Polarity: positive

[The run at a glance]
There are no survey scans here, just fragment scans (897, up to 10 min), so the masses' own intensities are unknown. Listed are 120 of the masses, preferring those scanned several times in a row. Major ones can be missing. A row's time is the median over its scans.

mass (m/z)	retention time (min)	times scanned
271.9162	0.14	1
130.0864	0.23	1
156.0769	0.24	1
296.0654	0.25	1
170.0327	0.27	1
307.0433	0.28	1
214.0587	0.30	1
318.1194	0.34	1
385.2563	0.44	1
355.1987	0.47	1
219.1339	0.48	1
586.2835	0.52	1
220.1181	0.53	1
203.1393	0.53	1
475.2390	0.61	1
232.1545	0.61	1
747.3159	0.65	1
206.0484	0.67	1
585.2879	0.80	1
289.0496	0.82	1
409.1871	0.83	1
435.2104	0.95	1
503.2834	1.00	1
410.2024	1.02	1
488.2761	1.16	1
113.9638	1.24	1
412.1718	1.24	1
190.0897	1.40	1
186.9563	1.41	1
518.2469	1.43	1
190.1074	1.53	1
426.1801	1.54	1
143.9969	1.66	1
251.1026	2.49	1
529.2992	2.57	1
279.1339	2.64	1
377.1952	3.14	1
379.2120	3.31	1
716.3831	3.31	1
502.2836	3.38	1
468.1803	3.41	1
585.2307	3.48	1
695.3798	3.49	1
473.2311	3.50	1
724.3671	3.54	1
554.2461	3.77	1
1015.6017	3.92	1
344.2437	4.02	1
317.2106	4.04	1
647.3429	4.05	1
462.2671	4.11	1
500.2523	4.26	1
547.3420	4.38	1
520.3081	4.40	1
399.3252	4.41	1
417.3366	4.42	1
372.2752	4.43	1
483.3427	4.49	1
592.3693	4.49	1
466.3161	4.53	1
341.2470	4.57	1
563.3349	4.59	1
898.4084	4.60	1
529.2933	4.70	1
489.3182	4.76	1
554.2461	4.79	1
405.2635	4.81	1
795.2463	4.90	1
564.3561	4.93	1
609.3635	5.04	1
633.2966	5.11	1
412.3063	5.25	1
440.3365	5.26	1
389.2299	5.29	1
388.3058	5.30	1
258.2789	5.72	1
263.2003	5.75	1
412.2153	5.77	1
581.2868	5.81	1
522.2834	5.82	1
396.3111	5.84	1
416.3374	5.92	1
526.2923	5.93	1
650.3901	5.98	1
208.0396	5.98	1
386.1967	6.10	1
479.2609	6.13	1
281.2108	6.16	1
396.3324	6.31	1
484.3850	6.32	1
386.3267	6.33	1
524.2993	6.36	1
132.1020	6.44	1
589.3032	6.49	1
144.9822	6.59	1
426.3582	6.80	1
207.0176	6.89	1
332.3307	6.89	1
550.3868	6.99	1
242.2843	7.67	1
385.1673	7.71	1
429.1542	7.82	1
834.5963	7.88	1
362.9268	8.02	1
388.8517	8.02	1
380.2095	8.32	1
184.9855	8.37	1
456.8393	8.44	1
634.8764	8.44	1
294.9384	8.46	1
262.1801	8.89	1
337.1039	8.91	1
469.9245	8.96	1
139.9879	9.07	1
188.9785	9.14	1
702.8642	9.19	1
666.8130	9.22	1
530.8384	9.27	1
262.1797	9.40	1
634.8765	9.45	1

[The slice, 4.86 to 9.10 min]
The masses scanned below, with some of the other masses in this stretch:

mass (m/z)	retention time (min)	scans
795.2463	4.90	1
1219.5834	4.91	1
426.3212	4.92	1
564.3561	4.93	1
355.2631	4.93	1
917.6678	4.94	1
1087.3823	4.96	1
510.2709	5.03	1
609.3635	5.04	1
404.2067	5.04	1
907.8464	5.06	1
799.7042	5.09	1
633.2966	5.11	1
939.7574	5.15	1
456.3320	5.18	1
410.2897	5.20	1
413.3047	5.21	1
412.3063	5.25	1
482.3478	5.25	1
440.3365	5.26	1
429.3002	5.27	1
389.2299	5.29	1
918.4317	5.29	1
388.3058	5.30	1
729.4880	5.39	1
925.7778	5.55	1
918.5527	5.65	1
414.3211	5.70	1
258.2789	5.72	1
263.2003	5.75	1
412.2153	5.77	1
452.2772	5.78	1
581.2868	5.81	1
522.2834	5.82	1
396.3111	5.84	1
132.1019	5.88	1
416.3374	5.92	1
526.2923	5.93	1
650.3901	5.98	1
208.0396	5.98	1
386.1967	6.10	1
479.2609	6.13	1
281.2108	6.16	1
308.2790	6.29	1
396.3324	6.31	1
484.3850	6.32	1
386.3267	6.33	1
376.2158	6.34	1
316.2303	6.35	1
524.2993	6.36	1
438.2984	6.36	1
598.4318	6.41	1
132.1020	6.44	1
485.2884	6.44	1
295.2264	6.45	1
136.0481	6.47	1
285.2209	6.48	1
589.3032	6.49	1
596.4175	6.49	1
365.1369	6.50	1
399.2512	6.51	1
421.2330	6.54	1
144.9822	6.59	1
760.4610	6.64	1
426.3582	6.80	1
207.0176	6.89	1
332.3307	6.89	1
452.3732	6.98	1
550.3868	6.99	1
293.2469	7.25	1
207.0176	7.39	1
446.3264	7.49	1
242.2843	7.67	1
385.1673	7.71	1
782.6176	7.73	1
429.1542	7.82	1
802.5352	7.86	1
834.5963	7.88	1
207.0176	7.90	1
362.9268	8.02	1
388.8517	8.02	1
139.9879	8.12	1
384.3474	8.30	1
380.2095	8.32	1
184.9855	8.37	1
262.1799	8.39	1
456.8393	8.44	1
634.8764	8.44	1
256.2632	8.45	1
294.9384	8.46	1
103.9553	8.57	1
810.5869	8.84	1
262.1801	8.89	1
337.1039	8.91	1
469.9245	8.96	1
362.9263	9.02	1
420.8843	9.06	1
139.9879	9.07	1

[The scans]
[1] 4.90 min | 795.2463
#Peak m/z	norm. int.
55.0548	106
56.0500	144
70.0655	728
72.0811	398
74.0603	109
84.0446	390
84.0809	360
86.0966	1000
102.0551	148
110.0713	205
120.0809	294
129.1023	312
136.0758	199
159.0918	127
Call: By mass alone: 159.0918 C10H11N2+, 136.0758 C8H10NO+, 129.1023 C6H13N2O+, 120.0809 C8H10N+, 110.0713 C5H8N3+, 102.0551 C4H8NO2+, 86.0966 C5H12N+, 84.0809 C5H10N+, 84.0446 C4H6NO+, 74.0603 C3H8NO+, 72.0811 C4H10N+, 70.0655 C4H8N+, 56.0500 C3H6N+, 55.0548 C4H7+. Often a marker: 136.0758 (tyrosine immonium), 120.0809 (phenylalanine immonium), 110.0713 (histidine immonium); isomers are possible. No formula scored well. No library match.

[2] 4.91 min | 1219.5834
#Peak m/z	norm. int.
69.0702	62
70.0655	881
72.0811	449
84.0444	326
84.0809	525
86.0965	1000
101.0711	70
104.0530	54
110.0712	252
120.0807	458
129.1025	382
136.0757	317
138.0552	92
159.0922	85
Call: By mass alone: 159.0922 C10H11N2+, 138.0552 C7H8NO2+, 136.0757 C8H10NO+, 129.1025 C6H13N2O+, 120.0807 C8H10N+, 110.0712 C5H8N3+, 101.0711 C4H9N2O+, 86.0965 C5H12N+, 84.0809 C5H10N+, 84.0444 C4H6NO+, 72.0811 C4H10N+, 70.0655 C4H8N+, 69.0702 C5H9+. Often a marker: 136.0757 (tyrosine immonium), 120.0807 (phenylalanine immonium), 110.0712 (histidine immonium); isomers are possible. No formula scored well. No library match.

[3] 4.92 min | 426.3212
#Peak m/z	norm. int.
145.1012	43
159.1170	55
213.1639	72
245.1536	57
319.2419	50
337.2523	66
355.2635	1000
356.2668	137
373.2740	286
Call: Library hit: cholic acid; C24H40O5; [M+NH4]+; CC(CCC(=O)O)C1CCC2C3C(O)CC4CC(O)CCC4(C)C3CC(O)C12C. Isomers are not excluded. Compound class: Steroids and steroid derivatives.
Peak formulas, by exact mass: 145.1012 C11H13+; 159.1170 C12H15+; 213.1639 C16H21+; 337.2523 C24H33O+; 355.2635 C24H35O2+; 373.2740 C24H37O3+ loss of 2 H2O + NH3

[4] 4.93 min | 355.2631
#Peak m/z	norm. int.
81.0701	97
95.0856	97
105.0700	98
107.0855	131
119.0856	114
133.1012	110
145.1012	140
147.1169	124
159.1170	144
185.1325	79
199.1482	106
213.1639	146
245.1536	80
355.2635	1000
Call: The ion is C24H35O2+. Likely class: Steroids and steroid derivatives.
Peak formulas, by exact mass: 81.0701 C6H9+; 95.0856 C7H11+; 105.0700 C8H9+; 107.0855 C8H11+; 119.0856 C9H11+; 133.1012 C10H13+; 145.1012 C11H13+; 147.1169 C11H15+; 159.1170 C12H15+; 185.1325 C14H17+; 199.1482 C15H19+; 213.1639 C16H21+; 245.1536 C16H21O2+; 355.2635 precursor

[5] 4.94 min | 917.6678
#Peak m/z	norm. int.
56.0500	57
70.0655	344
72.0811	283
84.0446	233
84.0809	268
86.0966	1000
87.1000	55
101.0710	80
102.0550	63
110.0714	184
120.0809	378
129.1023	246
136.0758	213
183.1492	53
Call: By mass alone: 136.0758 C8H10NO+, 129.1023 C6H13N2O+, 120.0809 C8H10N+, 110.0714 C5H8N3+, 102.0550 C4H8NO2+, 101.0710 C4H9N2O+, 86.0966 C5H12N+, 84.0809 C5H10N+, 84.0446 C4H6NO+, 72.0811 C4H10N+, 70.0655 C4H8N+, 56.0500 C3H6N+. Often a marker: 136.0758 (tyrosine immonium), 120.0809 (phenylalanine immonium), 110.0714 (histidine immonium); isomers are possible. No formula scored well. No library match.

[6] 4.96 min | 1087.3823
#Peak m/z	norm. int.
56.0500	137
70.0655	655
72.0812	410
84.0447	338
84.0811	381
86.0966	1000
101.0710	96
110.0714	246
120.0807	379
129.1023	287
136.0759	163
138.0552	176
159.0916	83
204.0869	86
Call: By mass alone: 159.0916 C10H11N2+, 138.0552 C7H8NO2+, 136.0759 C8H10NO+, 129.1023 C6H13N2O+, 120.0807 C8H10N+, 110.0714 C5H8N3+, 101.0710 C4H9N2O+, 86.0966 C5H12N+, 84.0811 C5H10N+, 84.0447 C4H6NO+, 72.0812 C4H10N+, 70.0655 C4H8N+, 56.0500 C3H6N+. Often a marker: 136.0759 (tyrosine immonium), 120.0807 (phenylalanine immonium), 110.0714 (histidine immonium); isomers are possible. No formula scored well. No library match.

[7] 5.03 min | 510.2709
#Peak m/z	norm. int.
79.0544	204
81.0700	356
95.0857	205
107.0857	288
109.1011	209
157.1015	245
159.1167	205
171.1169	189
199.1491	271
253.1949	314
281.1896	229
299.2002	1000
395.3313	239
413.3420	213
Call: By mass alone: 171.1169 C13H15+, 159.1167 C12H15+, 157.1015 C12H13+, 109.1011 C8H13+, 107.0857 C8H11+, 95.0857 C7H11+, 81.0700 C6H9+, 79.0544 C6H7+. Formula candidates: C26H40NO9+ 0.47. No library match.

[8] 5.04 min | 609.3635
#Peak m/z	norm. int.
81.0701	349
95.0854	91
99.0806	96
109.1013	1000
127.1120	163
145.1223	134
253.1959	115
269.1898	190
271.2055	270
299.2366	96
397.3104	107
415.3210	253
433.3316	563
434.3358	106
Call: The ion is C33H53O10+.
Peak formulas, by exact mass: 81.0701 C6H9+; 95.0854 C7H11+; 99.0806 C6H11O+; 109.1013 C8H13+; 127.1120 C8H15O+; 145.1223 C8H17O2+; 253.1959 C19H25+; 269.1898 C19H25O+; 271.2055 C19H27O+; 299.2366 C21H31O+; 397.3104 C27H41O2+; 415.3210 C27H43O3+; 433.3316 C27H45O4+

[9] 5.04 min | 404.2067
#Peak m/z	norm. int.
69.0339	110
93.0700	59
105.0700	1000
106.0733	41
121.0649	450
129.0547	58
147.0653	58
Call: C22H30NO6+; most likely C22H26O6 as [M+NH4]+. No structure assigned.
Possible structures for C22H26O6 [M+NH4]+ (probability): 0.47 Cc1ccc(C2OC3COC(c4ccc(C)cc4)OC3C(C(O)CO)O2)cc1; 0.09 Cc1ccc(C2OCC(C(O)C(O)C3COC(c4ccc(C)cc4)O3)O2)cc1; 0.04 Cc1ccccc1C1OC2COC(c3ccccc3C)OC2C(C(O)CO)O1; 0.03 Cc1ccc(C2OCC(C3OC(c4ccc(C)cc4)OC3C(O)CO)O2)cc1; 0.37 none of these
Peak formulas, by exact mass: 69.0339 C4H5O+; 93.0700 C7H9+; 105.0700 C8H9+; 121.0649 C8H9O+; 129.0547 C6H9O3+; 147.0653 C6H11O4+

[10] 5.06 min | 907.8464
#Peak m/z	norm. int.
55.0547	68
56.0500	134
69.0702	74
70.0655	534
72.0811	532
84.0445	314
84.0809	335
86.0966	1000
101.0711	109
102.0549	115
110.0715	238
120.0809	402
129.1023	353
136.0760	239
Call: By mass alone: 136.0760 C8H10NO+, 129.1023 C6H13N2O+, 120.0809 C8H10N+, 110.0715 C5H8N3+, 102.0549 C4H8NO2+, 101.0711 C4H9N2O+, 86.0966 C5H12N+, 84.0809 C5H10N+, 84.0445 C4H6NO+, 72.0811 C4H10N+, 70.0655 C4H8N+, 69.0702 C5H9+, 56.0500 C3H6N+, 55.0547 C4H7+. Often a marker: 136.0760 (tyrosine immonium), 120.0809 (phenylalanine immonium), 110.0715 (histidine immonium); isomers are possible. No formula scored well. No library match.

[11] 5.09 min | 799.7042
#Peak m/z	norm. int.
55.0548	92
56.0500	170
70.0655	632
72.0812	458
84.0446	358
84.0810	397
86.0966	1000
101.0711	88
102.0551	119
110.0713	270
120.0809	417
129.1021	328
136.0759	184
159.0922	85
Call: By mass alone: 159.0922 C10H11N2+, 136.0759 C8H10NO+, 120.0809 C8H10N+, 110.0713 C5H8N3+, 102.0551 C4H8NO2+, 101.0711 C4H9N2O+, 86.0966 C5H12N+, 84.0810 C5H10N+, 84.0446 C4H6NO+, 72.0812 C4H10N+, 70.0655 C4H8N+, 56.0500 C3H6N+, 55.0548 C4H7+. Often a marker: 136.0759 (tyrosine immonium), 120.0809 (phenylalanine immonium), 110.0713 (histidine immonium); isomers are possible. No formula scored well. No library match.

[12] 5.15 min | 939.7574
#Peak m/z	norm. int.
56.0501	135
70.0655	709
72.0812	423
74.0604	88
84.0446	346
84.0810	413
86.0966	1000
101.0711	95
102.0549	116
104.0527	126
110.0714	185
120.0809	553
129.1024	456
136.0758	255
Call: By mass alone: 136.0758 C8H10NO+, 129.1024 C6H13N2O+, 120.0809 C8H10N+, 110.0714 C5H8N3+, 102.0549 C4H8NO2+, 101.0711 C4H9N2O+, 86.0966 C5H12N+, 84.0810 C5H10N+, 84.0446 C4H6NO+, 74.0604 C3H8NO+, 72.0812 C4H10N+, 70.0655 C4H8N+, 56.0501 C3H6N+. Often a marker: 136.0758 (tyrosine immonium), 120.0809 (phenylalanine immonium), 110.0714 (histidine immonium); isomers are possible. No formula scored well. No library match.

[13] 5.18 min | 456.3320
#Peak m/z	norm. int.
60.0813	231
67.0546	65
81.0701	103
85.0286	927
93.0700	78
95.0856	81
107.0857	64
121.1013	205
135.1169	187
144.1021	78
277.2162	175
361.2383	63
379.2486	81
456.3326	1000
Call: Fragments are those of a acylcarnitine. Mass fits CAR 18:2;O2, C25H45NO6, as [M+H]+. Only the carbons, unsaturation and extra oxygens of the chain are known.
Peak formulas, by exact mass: 60.0813 C3H10N+; 67.0546 C5H7+; 81.0701 C6H9+; 85.0286 C4H5O2+; 93.0700 C7H9+; 95.0856 C7H11+; 107.0857 C8H11+; 121.1013 C9H13+; 135.1169 C10H15+; 144.1021 C7H14NO2+; 277.2162 C18H29O2+; 361.2383 C22H33O4+; 379.2486 C22H35O5+; 456.3326 precursor

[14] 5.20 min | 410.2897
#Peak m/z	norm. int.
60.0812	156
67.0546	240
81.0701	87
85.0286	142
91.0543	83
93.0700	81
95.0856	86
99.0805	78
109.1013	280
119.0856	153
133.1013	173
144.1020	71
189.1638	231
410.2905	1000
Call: Level 3: CAR 16:3;O | C23H39NO5 | [M+H]+.
Peak formulas, by exact mass: 60.0812 C3H10N+; 67.0546 C5H7+; 81.0701 C6H9+; 85.0286 C4H5O2+; 91.0543 C7H7+; 93.0700 C7H9+; 95.0856 C7H11+; 99.0805 C6H11O+; 109.1013 C8H13+; 119.0856 C9H11+; 133.1013 C10H13+; 144.1020 C7H14NO2+; 189.1638 C14H21+; 410.2905 precursor

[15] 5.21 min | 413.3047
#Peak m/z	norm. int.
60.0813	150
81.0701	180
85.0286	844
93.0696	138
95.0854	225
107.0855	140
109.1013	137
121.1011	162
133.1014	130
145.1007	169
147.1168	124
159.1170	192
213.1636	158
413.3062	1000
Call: Best ion formula, uncertain: C27H41O3+.
Peak formulas, by exact mass: 81.0701 C6H9+; 85.0286 C4H5O2+; 93.0696 C7H9+; 95.0854 C7H11+; 107.0855 C8H11+; 109.1013 C8H13+; 121.1011 C9H13+; 133.1014 C10H13+; 145.1007 C11H13+; 147.1168 C11H15+; 159.1170 C12H15+; 213.1636 C16H21+; 413.3062 precursor

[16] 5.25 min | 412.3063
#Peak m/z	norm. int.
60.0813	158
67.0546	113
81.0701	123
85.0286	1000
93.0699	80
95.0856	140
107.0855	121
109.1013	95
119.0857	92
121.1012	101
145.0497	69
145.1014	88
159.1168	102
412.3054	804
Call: Level 3: CAR 16:2;O | C23H41NO5 | [M+H]+. Only the carbons, unsaturation and extra oxygens of the chain are known.
Peak formulas, by exact mass: 60.0813 C3H10N+; 67.0546 C5H7+; 81.0701 C6H9+; 85.0286 C4H5O2+; 93.0699 C7H9+; 95.0856 C7H11+; 107.0855 C8H11+; 109.1013 C8H13+; 119.0857 C9H11+; 121.1012 C9H13+; 145.0497 C6H9O4+; 145.1014 C11H13+; 159.1168 C12H15+; 412.3054 precursor

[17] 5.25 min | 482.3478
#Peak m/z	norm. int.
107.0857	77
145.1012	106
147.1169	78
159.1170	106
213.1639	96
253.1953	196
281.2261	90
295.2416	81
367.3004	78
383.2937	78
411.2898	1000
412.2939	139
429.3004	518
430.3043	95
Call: Level 3: related to the [M+NH4]+ ion of trihydroxycholestanoic acid, CC(CCCC(C)C1CCC2C3C(O)CC4CC(O)CCC4(C)C3CC(O)C12C)C(=O)O, with +O -H2 (+13.9793 Da). That gives C27H44O6 ([M+NH4]+). Suggests CH2 oxidized to a carbonyl. Treat the relationship as a lead only.
Peak formulas, by exact mass: 107.0857 C8H11+; 145.1012 C11H13+; 147.1169 C11H15+; 159.1170 C12H15+; 213.1639 C16H21+; 253.1953 C19H25+; 411.2898 C27H39O3+; 429.3004 C27H41O4+ loss of 2 H2O + NH3

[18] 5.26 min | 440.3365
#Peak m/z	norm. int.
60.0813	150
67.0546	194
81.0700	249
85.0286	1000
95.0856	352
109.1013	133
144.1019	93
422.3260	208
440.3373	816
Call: Fragments are those of a acylcarnitine. Mass fits CAR 18:2;O, C25H45NO5, as [M+H]+. Only the carbons, unsaturation and extra oxygens of the chain are known.
Peak formulas, by exact mass: 60.0813 C3H10N+; 67.0546 C5H7+; 81.0700 C6H9+; 85.0286 C4H5O2+; 95.0856 C7H11+; 109.1013 C8H13+; 144.1019 C7H14NO2+; 422.3260 C25H44NO4+ loss of H2O; 440.3373 precursor

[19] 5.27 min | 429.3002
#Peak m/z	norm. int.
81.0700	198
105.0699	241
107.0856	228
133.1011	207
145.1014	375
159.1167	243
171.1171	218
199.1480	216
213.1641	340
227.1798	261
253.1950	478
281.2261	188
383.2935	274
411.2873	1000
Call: Comes out with scan 17, and together they fit one molecule, C27H44O6, as [M+NH4]+ there and [M+H-2H2O]+ here. The ion is then C27H41O4+.
Peak formulas, by exact mass: 81.0700 C6H9+; 105.0699 C8H9+; 107.0856 C8H11+; 133.1011 C10H13+; 145.1014 C11H13+; 159.1167 C12H15+; 171.1171 C13H15+; 199.1480 C15H19+; 213.1641 C16H21+; 227.1798 C17H23+; 253.1950 C19H25+; 281.2261 C21H29+; 383.2935 C26H39O2+ loss of CH2O2

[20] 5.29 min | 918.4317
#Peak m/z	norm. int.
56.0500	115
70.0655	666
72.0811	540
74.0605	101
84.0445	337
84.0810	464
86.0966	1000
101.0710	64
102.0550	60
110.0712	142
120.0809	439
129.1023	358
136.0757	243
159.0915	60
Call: By mass alone: 159.0915 C10H11N2+, 136.0757 C8H10NO+, 129.1023 C6H13N2O+, 120.0809 C8H10N+, 110.0712 C5H8N3+, 102.0550 C4H8NO2+, 101.0710 C4H9N2O+, 86.0966 C5H12N+, 84.0810 C5H10N+, 84.0445 C4H6NO+, 74.0605 C3H8NO+, 72.0811 C4H10N+, 70.0655 C4H8N+, 56.0500 C3H6N+. Often a marker: 136.0757 (tyrosine immonium), 120.0809 (phenylalanine immonium), 86.0966 (leucine or isoleucine immonium); isomers are possible. No formula scored well. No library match.

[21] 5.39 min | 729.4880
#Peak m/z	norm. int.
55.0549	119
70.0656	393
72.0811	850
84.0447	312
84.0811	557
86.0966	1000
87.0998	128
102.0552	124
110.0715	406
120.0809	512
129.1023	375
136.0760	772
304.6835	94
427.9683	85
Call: By mass alone: 136.0760 C8H10NO+, 129.1023 C6H13N2O+, 120.0809 C8H10N+, 110.0715 C5H8N3+, 102.0552 C4H8NO2+, 86.0966 C5H12N+, 84.0811 C5H10N+, 84.0447 C4H6NO+, 72.0811 C4H10N+, 70.0656 C4H8N+, 55.0549 C4H7+. Often a marker: 136.0760 (tyrosine immonium), 120.0809 (phenylalanine immonium), 110.0715 (histidine immonium); isomers are possible. No formula scored well. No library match.

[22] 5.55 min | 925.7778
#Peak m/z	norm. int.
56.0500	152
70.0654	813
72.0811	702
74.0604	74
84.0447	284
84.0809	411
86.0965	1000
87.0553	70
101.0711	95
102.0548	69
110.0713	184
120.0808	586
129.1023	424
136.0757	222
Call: By mass alone: 136.0757 C8H10NO+, 129.1023 C6H13N2O+, 120.0808 C8H10N+, 110.0713 C5H8N3+, 102.0548 C4H8NO2+, 101.0711 C4H9N2O+, 87.0553 C3H7N2O+, 86.0965 C5H12N+, 84.0809 C5H10N+, 84.0447 C4H6NO+, 74.0604 C3H8NO+, 72.0811 C4H10N+, 70.0654 C4H8N+, 56.0500 C3H6N+. Often a marker: 136.0757 (tyrosine immonium), 120.0808 (phenylalanine immonium), 110.0713 (histidine immonium); isomers are possible. No formula scored well. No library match.

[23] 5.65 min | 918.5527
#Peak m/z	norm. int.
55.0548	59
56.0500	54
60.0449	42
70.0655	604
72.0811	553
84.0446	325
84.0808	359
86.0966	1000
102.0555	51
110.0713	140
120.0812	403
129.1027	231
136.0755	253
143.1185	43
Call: By mass alone: 129.1027 C6H13N2O+, 120.0812 C8H10N+, 110.0713 C5H8N3+, 102.0555 C4H8NO2+, 86.0966 C5H12N+, 84.0808 C5H10N+, 84.0446 C4H6NO+, 72.0811 C4H10N+, 70.0655 C4H8N+, 56.0500 C3H6N+, 55.0548 C4H7+. Often a marker: 120.0812 (phenylalanine immonium), 86.0966 (leucine or isoleucine immonium), 84.0808 (lysine or pipecolate immonium); isomers are possible. No formula scored well. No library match.

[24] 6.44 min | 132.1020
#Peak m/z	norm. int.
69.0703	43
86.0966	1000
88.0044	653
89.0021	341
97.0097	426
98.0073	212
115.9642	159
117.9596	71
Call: [M+H]+ of C6H13NO2; a weak lead is Leucine, CC(C)CC(N)C(=O)O or something close to it. Much of the strong signal is not assigned to this ion.

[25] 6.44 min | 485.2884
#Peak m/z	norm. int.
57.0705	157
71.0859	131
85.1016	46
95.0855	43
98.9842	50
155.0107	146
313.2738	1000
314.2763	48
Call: Tentatively the lipid LPG 16:0 (C22H45O9P, [M+H]+).
Peak formulas, by exact mass: 57.0705 C4H9+; 71.0859 C5H11+; 85.1016 C6H13+; 95.0855 C7H11+; 98.9842 H4O4P+; 155.0107 C3H8O5P+; 313.2738 C19H37O3+

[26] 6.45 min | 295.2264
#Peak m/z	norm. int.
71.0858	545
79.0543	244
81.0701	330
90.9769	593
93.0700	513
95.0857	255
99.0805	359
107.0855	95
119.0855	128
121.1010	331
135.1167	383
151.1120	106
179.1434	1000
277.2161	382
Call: Tentatively the lipid FA 18:3;O (C18H30O3, [M+H]+).
Peak formulas, by exact mass: 71.0858 C5H11+; 79.0543 C6H7+; 81.0701 C6H9+; 93.0700 C7H9+; 95.0857 C7H11+; 99.0805 C6H11O+; 107.0855 C8H11+; 119.0855 C9H11+; 121.1010 C9H13+; 135.1167 C10H15+; 151.1120 C10H15O+; 179.1434 C12H19O+; 277.2161 C18H29O2+ loss of H2O

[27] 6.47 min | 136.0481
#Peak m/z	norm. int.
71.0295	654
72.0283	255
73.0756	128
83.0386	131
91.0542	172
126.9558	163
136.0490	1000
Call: Best ion formula, uncertain: C4H7N3NaO+. This ion alone may not settle the call.

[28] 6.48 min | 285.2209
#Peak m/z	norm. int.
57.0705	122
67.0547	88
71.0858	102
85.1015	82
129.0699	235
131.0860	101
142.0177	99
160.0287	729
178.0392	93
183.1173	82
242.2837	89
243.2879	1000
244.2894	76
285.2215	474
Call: The ion is C20H29O+. A better scan would help confirm this. Much of the strong signal is not assigned to this ion.

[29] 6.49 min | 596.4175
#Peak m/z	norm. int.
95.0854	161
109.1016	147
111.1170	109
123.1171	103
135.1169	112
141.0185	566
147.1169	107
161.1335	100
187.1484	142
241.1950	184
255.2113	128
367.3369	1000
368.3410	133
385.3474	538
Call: C33H58NO8+; most likely C33H54O8 as [M+NH4]+. No structure assigned.
Peak formulas, by exact mass: 95.0854 C7H11+; 109.1016 C8H13+; 111.1170 C8H15+; 123.1171 C9H15+; 135.1169 C10H15+; 141.0185 C6H5O4+; 147.1169 C11H15+; 161.1335 C12H17+; 187.1484 C14H19+; 241.1950 C18H25+; 255.2113 C19H27+; 367.3369 C27H43+; 385.3474 C27H45O+

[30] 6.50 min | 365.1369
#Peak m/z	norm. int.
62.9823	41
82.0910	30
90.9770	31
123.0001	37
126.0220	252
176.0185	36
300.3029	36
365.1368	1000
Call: Best ion formula, uncertain: C20H22NaO5+. A better scan would help confirm this.

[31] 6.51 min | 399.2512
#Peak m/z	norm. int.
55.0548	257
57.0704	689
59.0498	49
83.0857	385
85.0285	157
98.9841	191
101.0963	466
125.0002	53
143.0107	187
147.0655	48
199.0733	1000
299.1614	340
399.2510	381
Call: Likely Tri(butoxyethyl)phosphate, CCCCOCCOP(=O)(OCCOCCCC)OCCOCCCC (C18H39O7P, [M+H]+).
Possible structures for C18H39O7P [M+H]+ (probability): 0.86 Tri(butoxyethyl)phosphate, CCCCOCCOP(=O)(OCCOCCCC)OCCOCCCC; 0.14 none of these
Peak formulas, by exact mass: 55.0548 C4H7+; 57.0704 C4H9+ (piece *CCCC); 59.0498 C3H7O+; 83.0857 C6H11+; 85.0285 C4H5O2+; 98.9841 H4O4P+; 101.0963 C6H13O+ (piece *CCOCCCC); 125.0002 C2H6O4P+; 143.0107 C2H8O5P+; 147.0655 C6H11O4+; 199.0733 C6H16O5P+; 299.1614 C12H28O6P+ (piece *OP(=O)(OCCOCCCC)OCCOCCCC); 399.2510 precursor

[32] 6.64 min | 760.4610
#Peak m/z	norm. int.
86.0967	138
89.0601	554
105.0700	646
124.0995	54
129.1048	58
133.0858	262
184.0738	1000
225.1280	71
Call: By mass alone: 105.0700 C8H9+, 89.0601 C4H9O2+, 86.0967 C5H12N+. Often a marker: 89.0601 (polyethylene glycol unit); isomers are possible. No formula scored well. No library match.

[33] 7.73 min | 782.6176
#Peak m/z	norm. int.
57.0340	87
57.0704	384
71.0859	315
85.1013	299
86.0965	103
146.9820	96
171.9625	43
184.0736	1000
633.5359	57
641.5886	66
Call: By mass alone: 86.0965 C5H12N+, 85.1013 C6H13+, 71.0859 C5H11+, 57.0704 C4H9+, 57.0340 C3H5O+. No formula scored well. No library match.

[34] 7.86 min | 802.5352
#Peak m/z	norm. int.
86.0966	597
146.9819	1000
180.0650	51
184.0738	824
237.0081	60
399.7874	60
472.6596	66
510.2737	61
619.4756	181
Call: The ion is C44H78NNaO8P+. Likely class: Glycerophospholipids.
Peak formulas, by exact mass: 86.0966 C5H12N+; 146.9819 C2H5NaO4P+; 180.0650 C9H10NO3+; 619.4756 C41H63O4+

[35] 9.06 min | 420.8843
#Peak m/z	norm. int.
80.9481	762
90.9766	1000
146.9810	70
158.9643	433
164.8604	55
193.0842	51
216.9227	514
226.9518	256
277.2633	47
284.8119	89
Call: Likely inorganic or metal-containing ion.

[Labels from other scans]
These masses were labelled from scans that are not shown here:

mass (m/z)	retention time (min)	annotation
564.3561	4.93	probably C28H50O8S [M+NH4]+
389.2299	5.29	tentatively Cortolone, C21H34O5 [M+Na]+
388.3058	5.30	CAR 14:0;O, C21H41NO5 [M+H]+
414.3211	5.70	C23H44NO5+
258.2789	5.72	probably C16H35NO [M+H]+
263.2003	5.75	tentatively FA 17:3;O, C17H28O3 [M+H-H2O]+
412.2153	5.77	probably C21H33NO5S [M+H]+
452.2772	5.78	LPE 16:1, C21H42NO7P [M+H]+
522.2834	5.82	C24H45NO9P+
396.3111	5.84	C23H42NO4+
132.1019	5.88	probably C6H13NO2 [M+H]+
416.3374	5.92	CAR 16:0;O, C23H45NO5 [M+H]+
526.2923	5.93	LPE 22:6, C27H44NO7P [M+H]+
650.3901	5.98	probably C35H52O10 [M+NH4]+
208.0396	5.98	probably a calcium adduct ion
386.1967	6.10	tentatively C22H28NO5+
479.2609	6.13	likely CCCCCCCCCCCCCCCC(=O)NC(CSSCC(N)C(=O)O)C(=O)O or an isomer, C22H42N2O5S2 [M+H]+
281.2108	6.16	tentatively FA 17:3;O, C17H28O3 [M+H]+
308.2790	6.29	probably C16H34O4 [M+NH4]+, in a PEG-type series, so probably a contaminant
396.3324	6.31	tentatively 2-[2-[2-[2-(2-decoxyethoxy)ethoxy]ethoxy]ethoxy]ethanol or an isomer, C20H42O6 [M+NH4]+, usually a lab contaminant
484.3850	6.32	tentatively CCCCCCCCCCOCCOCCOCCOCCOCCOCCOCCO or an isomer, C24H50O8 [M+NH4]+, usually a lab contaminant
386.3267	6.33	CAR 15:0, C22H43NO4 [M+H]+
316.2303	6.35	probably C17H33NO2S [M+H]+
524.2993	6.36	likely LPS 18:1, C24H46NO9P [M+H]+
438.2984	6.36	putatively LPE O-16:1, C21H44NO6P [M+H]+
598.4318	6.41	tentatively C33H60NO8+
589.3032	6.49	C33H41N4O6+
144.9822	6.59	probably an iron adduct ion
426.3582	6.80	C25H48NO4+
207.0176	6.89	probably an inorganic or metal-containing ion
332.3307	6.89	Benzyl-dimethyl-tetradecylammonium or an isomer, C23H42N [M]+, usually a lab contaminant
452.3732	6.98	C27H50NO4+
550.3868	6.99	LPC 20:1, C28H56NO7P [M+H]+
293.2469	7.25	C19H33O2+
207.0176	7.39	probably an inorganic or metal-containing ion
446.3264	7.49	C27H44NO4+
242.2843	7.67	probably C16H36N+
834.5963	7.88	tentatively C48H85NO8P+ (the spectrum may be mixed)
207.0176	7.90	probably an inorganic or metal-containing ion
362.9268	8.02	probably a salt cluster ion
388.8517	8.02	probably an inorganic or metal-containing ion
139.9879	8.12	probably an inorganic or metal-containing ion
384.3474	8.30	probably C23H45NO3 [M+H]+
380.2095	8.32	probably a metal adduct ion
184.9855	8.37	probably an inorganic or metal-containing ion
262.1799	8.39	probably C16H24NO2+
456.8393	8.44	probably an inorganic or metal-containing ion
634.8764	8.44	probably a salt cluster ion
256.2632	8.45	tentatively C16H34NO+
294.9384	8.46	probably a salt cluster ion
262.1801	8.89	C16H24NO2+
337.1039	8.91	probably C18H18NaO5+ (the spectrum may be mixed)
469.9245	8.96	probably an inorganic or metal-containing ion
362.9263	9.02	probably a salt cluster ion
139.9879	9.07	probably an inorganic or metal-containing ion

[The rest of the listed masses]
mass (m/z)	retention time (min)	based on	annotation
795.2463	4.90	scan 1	unlabelled
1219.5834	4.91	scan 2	unlabelled
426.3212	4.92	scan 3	putatively cholic acid, C24H40O5 [M+NH4]+
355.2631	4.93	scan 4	C24H35O2+
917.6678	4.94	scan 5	unlabelled
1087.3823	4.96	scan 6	unlabelled
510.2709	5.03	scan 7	unlabelled
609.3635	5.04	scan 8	C33H53O10+
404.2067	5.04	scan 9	probably C22H26O6 [M+NH4]+
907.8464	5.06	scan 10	unlabelled
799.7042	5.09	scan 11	unlabelled
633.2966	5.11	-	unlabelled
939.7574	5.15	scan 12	unlabelled
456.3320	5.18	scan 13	CAR 18:2;O2, C25H45NO6 [M+H]+
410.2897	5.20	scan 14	CAR 16:3;O, C23H39NO5 [M+H]+
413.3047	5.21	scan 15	tentatively C27H41O3+
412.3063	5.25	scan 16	CAR 16:2;O, C23H41NO5 [M+H]+
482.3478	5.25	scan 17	probably C27H44O6 [M+NH4]+
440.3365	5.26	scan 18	CAR 18:2;O, C25H45NO5 [M+H]+
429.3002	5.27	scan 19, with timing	probably [M+H-2H2O]+ of the molecule that gives 482.3478 (C27H44O6)
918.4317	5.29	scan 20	unlabelled
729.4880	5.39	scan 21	unlabelled
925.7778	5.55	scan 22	unlabelled
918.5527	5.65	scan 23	unlabelled
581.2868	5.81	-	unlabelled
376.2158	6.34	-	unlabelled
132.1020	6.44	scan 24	tentatively Leucine or an isomer, C6H13NO2 [M+H]+ (the spectrum may be mixed)
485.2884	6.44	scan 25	tentatively LPG 16:0, C22H45O9P [M+H]+
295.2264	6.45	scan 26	tentatively FA 18:3;O, C18H30O3 [M+H]+
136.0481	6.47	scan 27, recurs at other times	tentatively C4H7N3NaO+ (perhaps background, or a peak's tail)
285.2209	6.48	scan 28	probably C20H29O+ (the spectrum may be mixed)
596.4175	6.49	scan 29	probably C33H54O8 [M+NH4]+
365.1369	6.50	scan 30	tentatively C20H22NaO5+
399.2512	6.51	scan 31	likely Tri(butoxyethyl)phosphate, C18H39O7P [M+H]+, usually a lab contaminant
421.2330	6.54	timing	probably [M+Na]+ of the molecule that gives 399.2512 (likely Tri(butoxyethyl)phosphate), usually a lab contaminant
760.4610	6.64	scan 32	unlabelled
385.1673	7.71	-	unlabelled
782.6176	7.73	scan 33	unlabelled
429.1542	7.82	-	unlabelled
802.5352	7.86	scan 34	C44H78NNaO8P+
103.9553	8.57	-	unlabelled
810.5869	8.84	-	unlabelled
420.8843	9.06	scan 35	probably an inorganic or metal-containing ion

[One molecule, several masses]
- At 5.25 min, 2 masses probably come from one molecule, C27H44O6: 482.3478 [M+NH4]+ and 429.3002 [M+H-2H2O]+.
- At 6.51 min, 2 masses probably come from one molecule, likely Tri(butoxyethyl)phosphate (C18H39O7P), usually a lab contaminant: 399.2512 [M+H]+ and 421.2330 [M+Na]+.